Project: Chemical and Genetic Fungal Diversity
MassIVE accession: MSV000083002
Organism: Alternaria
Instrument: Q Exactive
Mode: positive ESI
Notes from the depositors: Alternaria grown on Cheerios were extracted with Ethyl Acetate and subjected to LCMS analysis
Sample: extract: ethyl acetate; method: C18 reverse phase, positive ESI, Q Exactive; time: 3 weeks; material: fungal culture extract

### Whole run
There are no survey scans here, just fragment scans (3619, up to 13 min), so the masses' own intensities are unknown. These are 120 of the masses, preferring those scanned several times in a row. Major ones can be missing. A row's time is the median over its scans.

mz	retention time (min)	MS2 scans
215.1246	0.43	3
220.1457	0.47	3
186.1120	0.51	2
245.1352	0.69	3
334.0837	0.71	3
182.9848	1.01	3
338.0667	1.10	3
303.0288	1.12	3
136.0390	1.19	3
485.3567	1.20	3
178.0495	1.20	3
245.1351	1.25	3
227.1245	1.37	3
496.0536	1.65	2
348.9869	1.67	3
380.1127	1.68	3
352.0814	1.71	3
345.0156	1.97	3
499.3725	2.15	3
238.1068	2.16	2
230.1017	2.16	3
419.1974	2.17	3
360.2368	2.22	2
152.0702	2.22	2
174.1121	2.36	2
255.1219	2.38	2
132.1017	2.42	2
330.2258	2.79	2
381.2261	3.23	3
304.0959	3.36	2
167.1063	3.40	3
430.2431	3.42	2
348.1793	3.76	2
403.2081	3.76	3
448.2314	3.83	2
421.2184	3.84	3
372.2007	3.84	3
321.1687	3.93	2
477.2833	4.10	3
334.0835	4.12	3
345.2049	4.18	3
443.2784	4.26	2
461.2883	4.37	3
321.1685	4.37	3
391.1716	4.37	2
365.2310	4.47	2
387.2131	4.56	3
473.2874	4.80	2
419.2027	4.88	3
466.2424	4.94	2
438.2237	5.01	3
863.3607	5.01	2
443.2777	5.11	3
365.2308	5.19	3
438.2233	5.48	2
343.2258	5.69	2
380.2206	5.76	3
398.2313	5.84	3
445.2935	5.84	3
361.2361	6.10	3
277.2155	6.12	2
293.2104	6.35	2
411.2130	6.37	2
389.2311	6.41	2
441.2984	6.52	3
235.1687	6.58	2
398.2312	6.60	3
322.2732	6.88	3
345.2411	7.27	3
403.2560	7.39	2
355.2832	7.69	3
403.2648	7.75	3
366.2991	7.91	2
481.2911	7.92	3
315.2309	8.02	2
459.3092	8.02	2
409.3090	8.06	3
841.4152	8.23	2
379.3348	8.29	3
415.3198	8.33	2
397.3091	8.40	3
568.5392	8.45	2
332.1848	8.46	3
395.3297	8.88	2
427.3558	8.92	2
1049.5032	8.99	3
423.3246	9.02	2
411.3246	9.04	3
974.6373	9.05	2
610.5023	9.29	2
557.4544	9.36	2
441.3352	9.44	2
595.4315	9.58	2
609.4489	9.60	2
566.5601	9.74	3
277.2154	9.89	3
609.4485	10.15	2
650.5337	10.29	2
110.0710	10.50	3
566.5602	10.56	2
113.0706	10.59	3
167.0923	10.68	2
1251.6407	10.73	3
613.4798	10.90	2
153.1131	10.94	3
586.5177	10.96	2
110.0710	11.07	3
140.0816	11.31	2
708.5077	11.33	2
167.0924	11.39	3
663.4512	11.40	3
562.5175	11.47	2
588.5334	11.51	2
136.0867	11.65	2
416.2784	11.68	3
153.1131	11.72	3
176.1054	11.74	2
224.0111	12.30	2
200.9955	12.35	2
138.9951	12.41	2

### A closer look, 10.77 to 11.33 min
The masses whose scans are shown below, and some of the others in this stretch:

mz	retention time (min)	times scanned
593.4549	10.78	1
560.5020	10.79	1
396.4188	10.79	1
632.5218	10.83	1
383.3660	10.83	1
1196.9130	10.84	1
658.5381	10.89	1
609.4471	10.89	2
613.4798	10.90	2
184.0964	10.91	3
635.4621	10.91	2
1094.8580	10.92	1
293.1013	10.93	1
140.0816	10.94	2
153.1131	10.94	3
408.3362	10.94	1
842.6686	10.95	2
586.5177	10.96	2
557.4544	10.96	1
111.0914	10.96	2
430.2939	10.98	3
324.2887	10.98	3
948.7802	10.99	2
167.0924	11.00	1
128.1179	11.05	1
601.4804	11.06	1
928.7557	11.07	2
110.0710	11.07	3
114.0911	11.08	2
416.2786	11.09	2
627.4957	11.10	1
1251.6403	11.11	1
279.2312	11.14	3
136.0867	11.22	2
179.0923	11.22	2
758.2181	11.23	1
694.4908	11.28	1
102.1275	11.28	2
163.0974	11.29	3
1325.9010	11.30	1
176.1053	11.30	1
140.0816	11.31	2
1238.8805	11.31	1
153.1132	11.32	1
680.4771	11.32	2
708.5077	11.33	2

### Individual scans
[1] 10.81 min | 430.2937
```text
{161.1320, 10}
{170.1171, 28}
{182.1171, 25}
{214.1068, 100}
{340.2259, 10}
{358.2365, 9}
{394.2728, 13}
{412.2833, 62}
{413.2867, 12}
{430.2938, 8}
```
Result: [M+H]+ of C26H39NO4; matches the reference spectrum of CCC(C)c1c(O)c(C(=O)C2C3C(C)CC(C)CC3C=CC2C2(C)OC2C)c(O)n1C.
Assigned peaks:
  430.2938 C26H40NO4+ precursor
  412.2833 C26H38NO3+ loss of H2O
  394.2728 C26H36NO2+ loss of 2 H2O
  358.2365 C22H32NO3+ from *C1C=CC2CC(C)CC(C)C2C1C(=O)c1c(O)c(C(C)CC)n(C)c1O
  340.2259 C22H30NO2+ loss of C4H10O2
  214.1068 C10H16NO4+
  182.1171 C10H16NO2+
  170.1171 C9H16NO2+ from *c1c(O)c(C(C)CC)n(C)c1O
  161.1320 C12H17+

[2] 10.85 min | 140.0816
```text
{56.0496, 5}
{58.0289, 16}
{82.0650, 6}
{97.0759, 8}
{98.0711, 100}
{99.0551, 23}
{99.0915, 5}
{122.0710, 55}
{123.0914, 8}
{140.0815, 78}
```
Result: Ion C6H10N3O+, likely [M+H]+ of C6H9N3O; structure open.
Assigned peaks:
  140.0815 C6H10N3O+ precursor
  122.0710 C6H8N3+ loss of H2O
  99.0551 C4H7N2O+ loss of C2H3N
  98.0711 C4H8N3+ loss of C2H2O
  97.0759 C5H9N2+ loss of HNCO
  82.0650 C5H8N+ loss of CH2N2O
  58.0289 C2H4NO+ loss of C4H6N2
  56.0496 C3H6N+ loss of C3H4N2O

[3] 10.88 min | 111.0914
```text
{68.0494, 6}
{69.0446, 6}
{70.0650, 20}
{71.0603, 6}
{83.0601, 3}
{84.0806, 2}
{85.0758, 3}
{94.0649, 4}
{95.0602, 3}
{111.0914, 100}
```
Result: Ion formula C6H11N2+; adduct and structure open.
Assigned peaks:
  111.0914 C6H11N2+ precursor
  95.0602 C5H7N2+ loss of CH4
  94.0649 C6H8N+ loss of NH3
  85.0758 C4H9N2+ loss of C2H2
  84.0806 C5H10N+ loss of HCN
  83.0601 C4H7N2+ loss of C2H4
  71.0603 C3H7N2+ loss of C3H4
  70.0650 C4H8N+ loss of C2H3N
  69.0446 C3H5N2+ loss of C3H6
  68.0494 C4H6N+ loss of C2H5N

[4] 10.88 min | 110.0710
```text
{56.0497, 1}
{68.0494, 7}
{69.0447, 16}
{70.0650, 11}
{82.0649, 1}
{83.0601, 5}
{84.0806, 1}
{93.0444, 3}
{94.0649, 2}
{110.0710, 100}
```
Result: Ion formula C5H8N3+; adduct and structure open.
Assigned peaks:
  110.0710 C5H8N3+ precursor
  93.0444 C5H5N2+ loss of NH3
  83.0601 C4H7N2+ loss of HCN
  70.0650 C4H8N+ loss of CN2
  69.0447 C3H5N2+ loss of C2H3N
  68.0494 C4H6N+ loss of CH2N2
  56.0497 C3H6N+ loss of C2H2N2

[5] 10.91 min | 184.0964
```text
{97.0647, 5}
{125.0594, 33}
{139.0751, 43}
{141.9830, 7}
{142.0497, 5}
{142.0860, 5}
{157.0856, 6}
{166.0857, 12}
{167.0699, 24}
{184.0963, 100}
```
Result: Ion C9H14NO3+, likely [M+H]+ of C9H13NO3; structure open.
Assigned peaks:
  184.0963 C9H14NO3+ precursor
  167.0699 C9H11O3+ loss of NH3
  166.0857 C9H12NO2+ loss of H2O
  157.0856 C8H13O3+ loss of HCN
  142.0860 C7H12NO2+ loss of C2H2O
  142.0497 C6H8NO3+ loss of C3H6
  139.0751 C8H11O2+ loss of CH3NO
  125.0594 C7H9O2+ loss of C2H5NO
  97.0647 C6H9O+ loss of C3H5NO2
Ranked candidates for C9H13NO3 [M+H]+:
  3-Aipta, CC(=O)C1=C(O)C(C(C)C)NC1=O, p=15%
  other, p=85%

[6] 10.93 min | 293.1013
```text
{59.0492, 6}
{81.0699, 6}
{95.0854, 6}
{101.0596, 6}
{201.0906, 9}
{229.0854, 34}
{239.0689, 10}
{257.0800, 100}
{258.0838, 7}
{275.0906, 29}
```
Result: C15H16O6, seen as [M+H]+. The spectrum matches Altenuene, COc1cc(O)c2c(c1)C1=CC(O)C(O)CC1(C)OC2=O (MSI level 2).
Assigned peaks:
  275.0906 C15H15O5+ loss of H2O
  257.0800 C15H13O4+ loss of 2 H2O
  239.0689 C15H11O3+ loss of 3 H2O
  229.0854 C14H13O3+ loss of CH2O2 + H2O
  201.0906 C13H13O2+ loss of C2H4O4

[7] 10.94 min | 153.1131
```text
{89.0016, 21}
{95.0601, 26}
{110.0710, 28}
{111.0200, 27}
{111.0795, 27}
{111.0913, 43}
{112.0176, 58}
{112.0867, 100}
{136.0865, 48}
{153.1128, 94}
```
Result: Ion formula C7H13N4+; adduct and structure open.
Assigned peaks:
  153.1128 C7H13N4+ precursor
  136.0865 C7H10N3+ loss of NH3
  112.0867 C5H10N3+ loss of C2H3N
  111.0913 C6H11N2+ loss of CH2N2
  110.0710 C5H8N3+ loss of C2H5N
  95.0601 C5H7N2+ loss of C2H6N2

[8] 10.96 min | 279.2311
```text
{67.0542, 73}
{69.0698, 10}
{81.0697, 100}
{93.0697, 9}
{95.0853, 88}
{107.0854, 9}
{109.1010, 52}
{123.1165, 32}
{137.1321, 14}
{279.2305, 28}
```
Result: Ion formula C18H31O2+; adduct and structure open. Class: Fatty Acyls.
Assigned peaks:
  279.2305 C18H31O2+ precursor
  137.1321 C10H17+
  123.1165 C9H15+
  109.1010 C8H13+
  107.0854 C8H11+
  95.0853 C7H11+
  93.0697 C7H9+
  81.0697 C6H9+
  69.0698 C5H9+
  67.0542 C5H7+

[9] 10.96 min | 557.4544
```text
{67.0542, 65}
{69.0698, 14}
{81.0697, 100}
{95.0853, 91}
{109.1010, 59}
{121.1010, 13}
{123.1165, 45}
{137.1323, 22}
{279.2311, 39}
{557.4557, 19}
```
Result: Ion formula C36H61O4+; adduct and structure open. Class: Fatty Acyls.
Assigned peaks:
  557.4557 C36H61O4+ precursor
  279.2311 C18H31O2+
  137.1323 C10H17+
  123.1165 C9H15+
  109.1010 C8H13+
  95.0853 C7H11+
  81.0697 C6H9+
  69.0698 C5H9+
  67.0542 C5H7+

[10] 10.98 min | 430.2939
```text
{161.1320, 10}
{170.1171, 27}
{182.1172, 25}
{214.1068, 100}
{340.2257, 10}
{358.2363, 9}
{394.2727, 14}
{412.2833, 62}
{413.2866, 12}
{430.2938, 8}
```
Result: Level 2: C26H39NO4 | [M+H]+ | c1(C(C)CC)c(O)c(C(=O)C2C3C(C)CC(C)CC3C=CC2C2(C)OC2C)c(O)n1C A positional isomer or stereoisomer could give the same spectrum.
Assigned peaks:
  430.2938 C26H40NO4+ precursor
  412.2833 C26H38NO3+ loss of H2O
  394.2727 C26H36NO2+ loss of 2 H2O
  358.2363 C22H32NO3+ from *C1C=CC2CC(C)CC(C)C2C1C(=O)c1c(O)c(C(C)CC)n(C)c1O
  340.2257 C22H30NO2+ loss of C4H10O2
  214.1068 C10H16NO4+
  182.1172 C10H16NO2+
  170.1171 C9H16NO2+ from *c1c(O)c(C(C)CC)n(C)c1O
  161.1320 C12H17+

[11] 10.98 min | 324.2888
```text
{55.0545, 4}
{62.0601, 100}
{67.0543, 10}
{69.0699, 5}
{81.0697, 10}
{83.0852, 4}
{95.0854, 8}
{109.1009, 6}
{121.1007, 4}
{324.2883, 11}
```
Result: Ion formula C20H38NO2+; adduct and structure open. Class: Organonitrogen compounds.
Assigned peaks:
  324.2883 C20H38NO2+ precursor
  109.1009 C8H13+
  95.0854 C7H11+
  81.0697 C6H9+
  69.0699 C5H9+
  67.0543 C5H7+
  62.0601 C2H8NO+
  55.0545 C4H7+

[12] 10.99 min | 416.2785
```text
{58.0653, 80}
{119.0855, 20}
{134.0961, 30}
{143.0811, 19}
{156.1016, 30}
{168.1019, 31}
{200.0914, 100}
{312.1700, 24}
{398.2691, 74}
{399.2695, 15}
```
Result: Ion C25H38NO4+, likely [M+H]+ of C25H37NO4; structure open.
Assigned peaks:
  398.2691 C25H36NO3+ loss of H2O
  200.0914 C9H14NO4+
  168.1019 C9H14NO2+
  156.1016 C8H14NO2+
  134.0961 C9H12N+
  119.0855 C9H11+
  58.0653 C3H8N+
Ranked candidates for C25H37NO4 [M+H]+:
  CC1CC(C)C2C(C=CC(C3(C)OC3C)C2C(=O)C2=C(O)C(C(C)C)N(C)C2=O)C1, p=27%
  other, p=73%

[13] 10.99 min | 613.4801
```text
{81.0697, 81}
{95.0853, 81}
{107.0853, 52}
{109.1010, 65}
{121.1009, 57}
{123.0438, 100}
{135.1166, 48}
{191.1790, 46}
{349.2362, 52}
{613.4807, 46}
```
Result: Precursor ion composition C39H65O5+; no structure assigned.
Assigned peaks:
  613.4807 C39H65O5+ precursor
  349.2362 C21H33O4+
  191.1790 C14H23+
  135.1166 C10H15+
  123.0438 C7H7O2+
  109.1010 C8H13+
  107.0853 C8H11+
  95.0853 C7H11+
  81.0697 C6H9+

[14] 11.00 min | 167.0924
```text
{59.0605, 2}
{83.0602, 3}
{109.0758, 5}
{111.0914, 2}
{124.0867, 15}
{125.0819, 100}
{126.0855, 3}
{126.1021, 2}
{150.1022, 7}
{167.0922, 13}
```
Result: Ion C7H11N4O+, likely [M+H]+ of C7H10N4O; structure open. Class: Organonitrogen compounds.
Assigned peaks:
  167.0922 C7H11N4O+ precursor
  125.0819 C5H9N4+ loss of C2H2O
  124.0867 C6H10N3+ loss of HNCO
  109.0758 C6H9N2+ loss of CH2N2O
Ranked candidates for C7H10N4O [M+H]+:
  CC(=O)Nc1nc(C)nc(C)n1 (in silico), p=6%
  CC(=O)Nc1nnc(C)c(C)n1 (in silico), p=5%
  N-[6-(methylamino)pyrimidin-4-yl]acetamide, CNc1cc(NC(C)=O)ncn1, p=4%
  other, p=85%

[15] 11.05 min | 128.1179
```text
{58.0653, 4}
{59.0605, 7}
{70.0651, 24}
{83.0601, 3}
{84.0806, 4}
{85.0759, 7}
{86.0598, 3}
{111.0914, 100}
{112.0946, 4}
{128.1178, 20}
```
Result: Ion formula C6H14N3+; adduct and structure open.
Assigned peaks:
  128.1178 C6H14N3+ precursor
  111.0914 C6H11N2+ loss of NH3
  85.0759 C4H9N2+ loss of C2H5N
  84.0806 C5H10N+ loss of CH4N2
  70.0651 C4H8N+ loss of C2H6N2
  59.0605 C2H7N2+ loss of C4H7N
Ranked candidates for C6H13N3 [M+H]+:
  2-(2-methyl-4,5-dihydroimidazol-1-yl)ethanamine, CC1=NCCN1CCN, p=10%
  other, p=90%

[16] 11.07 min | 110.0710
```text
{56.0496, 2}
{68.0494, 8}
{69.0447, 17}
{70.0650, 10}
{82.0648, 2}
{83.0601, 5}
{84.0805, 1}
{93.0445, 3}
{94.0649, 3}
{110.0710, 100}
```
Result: Ion formula C5H8N3+; adduct and structure open.
Assigned peaks:
  110.0710 C5H8N3+ precursor
  93.0445 C5H5N2+ loss of NH3
  83.0601 C4H7N2+ loss of HCN
  70.0650 C4H8N+ loss of CN2
  69.0447 C3H5N2+ loss of C2H3N
  68.0494 C4H6N+ loss of CH2N2
  56.0496 C3H6N+ loss of C2H2N2

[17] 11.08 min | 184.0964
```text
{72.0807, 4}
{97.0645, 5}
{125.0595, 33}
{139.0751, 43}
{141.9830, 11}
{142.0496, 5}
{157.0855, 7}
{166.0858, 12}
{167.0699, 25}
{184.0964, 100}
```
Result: Ion formula C9H14NO3+; adduct and structure open.
Assigned peaks:
  184.0964 C9H14NO3+ precursor
  167.0699 C9H11O3+ loss of NH3
  166.0858 C9H12NO2+ loss of H2O
  157.0855 C8H13O3+ loss of HCN
  142.0496 C6H8NO3+ loss of C3H6
  139.0751 C8H11O2+ loss of CH3NO
  125.0595 C7H9O2+ loss of C2H5NO
  97.0645 C6H9O+ loss of C3H5NO2
  72.0807 C4H10N+
Ranked candidates for C9H13NO3 [M+H]+:
  3-Aipta, CC(=O)C1=C(O)C(C(C)C)NC1=O, p=10%
  other, p=90%

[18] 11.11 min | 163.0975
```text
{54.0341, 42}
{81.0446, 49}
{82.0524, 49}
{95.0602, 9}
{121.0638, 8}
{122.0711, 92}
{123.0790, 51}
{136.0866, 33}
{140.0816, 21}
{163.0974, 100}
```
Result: Ion formula C8H11N4+; adduct and structure open.
Assigned peaks:
  163.0974 C8H11N4+ precursor
  136.0866 C7H10N3+ loss of HCN
  123.0790 C6H9N3+•
  122.0711 C6H8N3+ loss of C2H3N
  95.0602 C5H7N2+ loss of C3H4N2
  81.0446 C4H5N2+ loss of C4H6N2
  54.0341 C3H4N+

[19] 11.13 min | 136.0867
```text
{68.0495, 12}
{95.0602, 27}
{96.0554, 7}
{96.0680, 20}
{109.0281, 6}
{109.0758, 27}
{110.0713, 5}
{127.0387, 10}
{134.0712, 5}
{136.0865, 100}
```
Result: Ion formula C7H10N3+; adduct and structure open.
Assigned peaks:
  136.0865 C7H10N3+ precursor
  110.0713 C5H8N3+ loss of C2H2
  109.0758 C6H9N2+ loss of HCN
  96.0554 C4H6N3+ loss of C3H4
  95.0602 C5H7N2+ loss of C2H3N
  68.0495 C4H6N+ loss of C3H4N2

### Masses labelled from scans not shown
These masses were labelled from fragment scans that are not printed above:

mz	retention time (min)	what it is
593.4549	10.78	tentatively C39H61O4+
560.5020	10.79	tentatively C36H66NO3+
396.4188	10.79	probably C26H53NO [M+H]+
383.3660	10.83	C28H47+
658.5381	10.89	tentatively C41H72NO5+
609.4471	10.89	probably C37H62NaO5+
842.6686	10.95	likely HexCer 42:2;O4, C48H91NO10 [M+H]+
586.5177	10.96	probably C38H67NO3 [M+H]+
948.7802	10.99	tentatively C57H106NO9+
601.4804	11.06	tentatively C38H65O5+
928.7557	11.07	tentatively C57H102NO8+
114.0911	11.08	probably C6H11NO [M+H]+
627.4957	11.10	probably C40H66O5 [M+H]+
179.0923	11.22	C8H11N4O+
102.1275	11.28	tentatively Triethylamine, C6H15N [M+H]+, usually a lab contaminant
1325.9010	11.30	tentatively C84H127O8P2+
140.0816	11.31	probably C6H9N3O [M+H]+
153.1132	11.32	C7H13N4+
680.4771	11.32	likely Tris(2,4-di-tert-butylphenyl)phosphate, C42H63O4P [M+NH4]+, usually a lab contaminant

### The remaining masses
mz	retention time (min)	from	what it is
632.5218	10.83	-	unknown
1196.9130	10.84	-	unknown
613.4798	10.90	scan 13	C39H65O5+
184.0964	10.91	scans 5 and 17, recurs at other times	probably C9H13NO3 [M+H]+ (perhaps background, or a peak's tail)
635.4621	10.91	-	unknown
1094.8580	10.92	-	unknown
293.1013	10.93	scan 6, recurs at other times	putatively Altenuene, C15H16O6 [M+H]+ (perhaps background, or a peak's tail)
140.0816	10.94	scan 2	probably C6H9N3O [M+H]+
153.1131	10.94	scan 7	C7H13N4+
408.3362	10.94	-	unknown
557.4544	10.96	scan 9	C36H61O4+
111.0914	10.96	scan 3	C6H11N2+
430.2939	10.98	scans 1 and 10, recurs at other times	putatively CCC(C)c1c(O)c(C(=O)C2C3C(C)CC(C)CC3C=CC2C2(C)OC2C)c(O)n1C, C26H39NO4 [M+H]+ (perhaps background, or a peak's tail)
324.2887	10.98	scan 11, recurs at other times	C20H38NO2+ (perhaps background, or a peak's tail)
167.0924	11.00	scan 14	probably C7H10N4O [M+H]+
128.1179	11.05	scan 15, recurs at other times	C6H14N3+ (perhaps background, or a peak's tail)
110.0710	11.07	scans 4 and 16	C5H8N3+
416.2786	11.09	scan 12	probably C25H37NO4 [M+H]+
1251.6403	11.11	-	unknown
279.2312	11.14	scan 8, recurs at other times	C18H31O2+ (perhaps background, or a peak's tail)
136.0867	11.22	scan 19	C7H10N3+
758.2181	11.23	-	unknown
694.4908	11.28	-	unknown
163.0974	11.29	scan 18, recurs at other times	C8H11N4+ (perhaps background, or a peak's tail)
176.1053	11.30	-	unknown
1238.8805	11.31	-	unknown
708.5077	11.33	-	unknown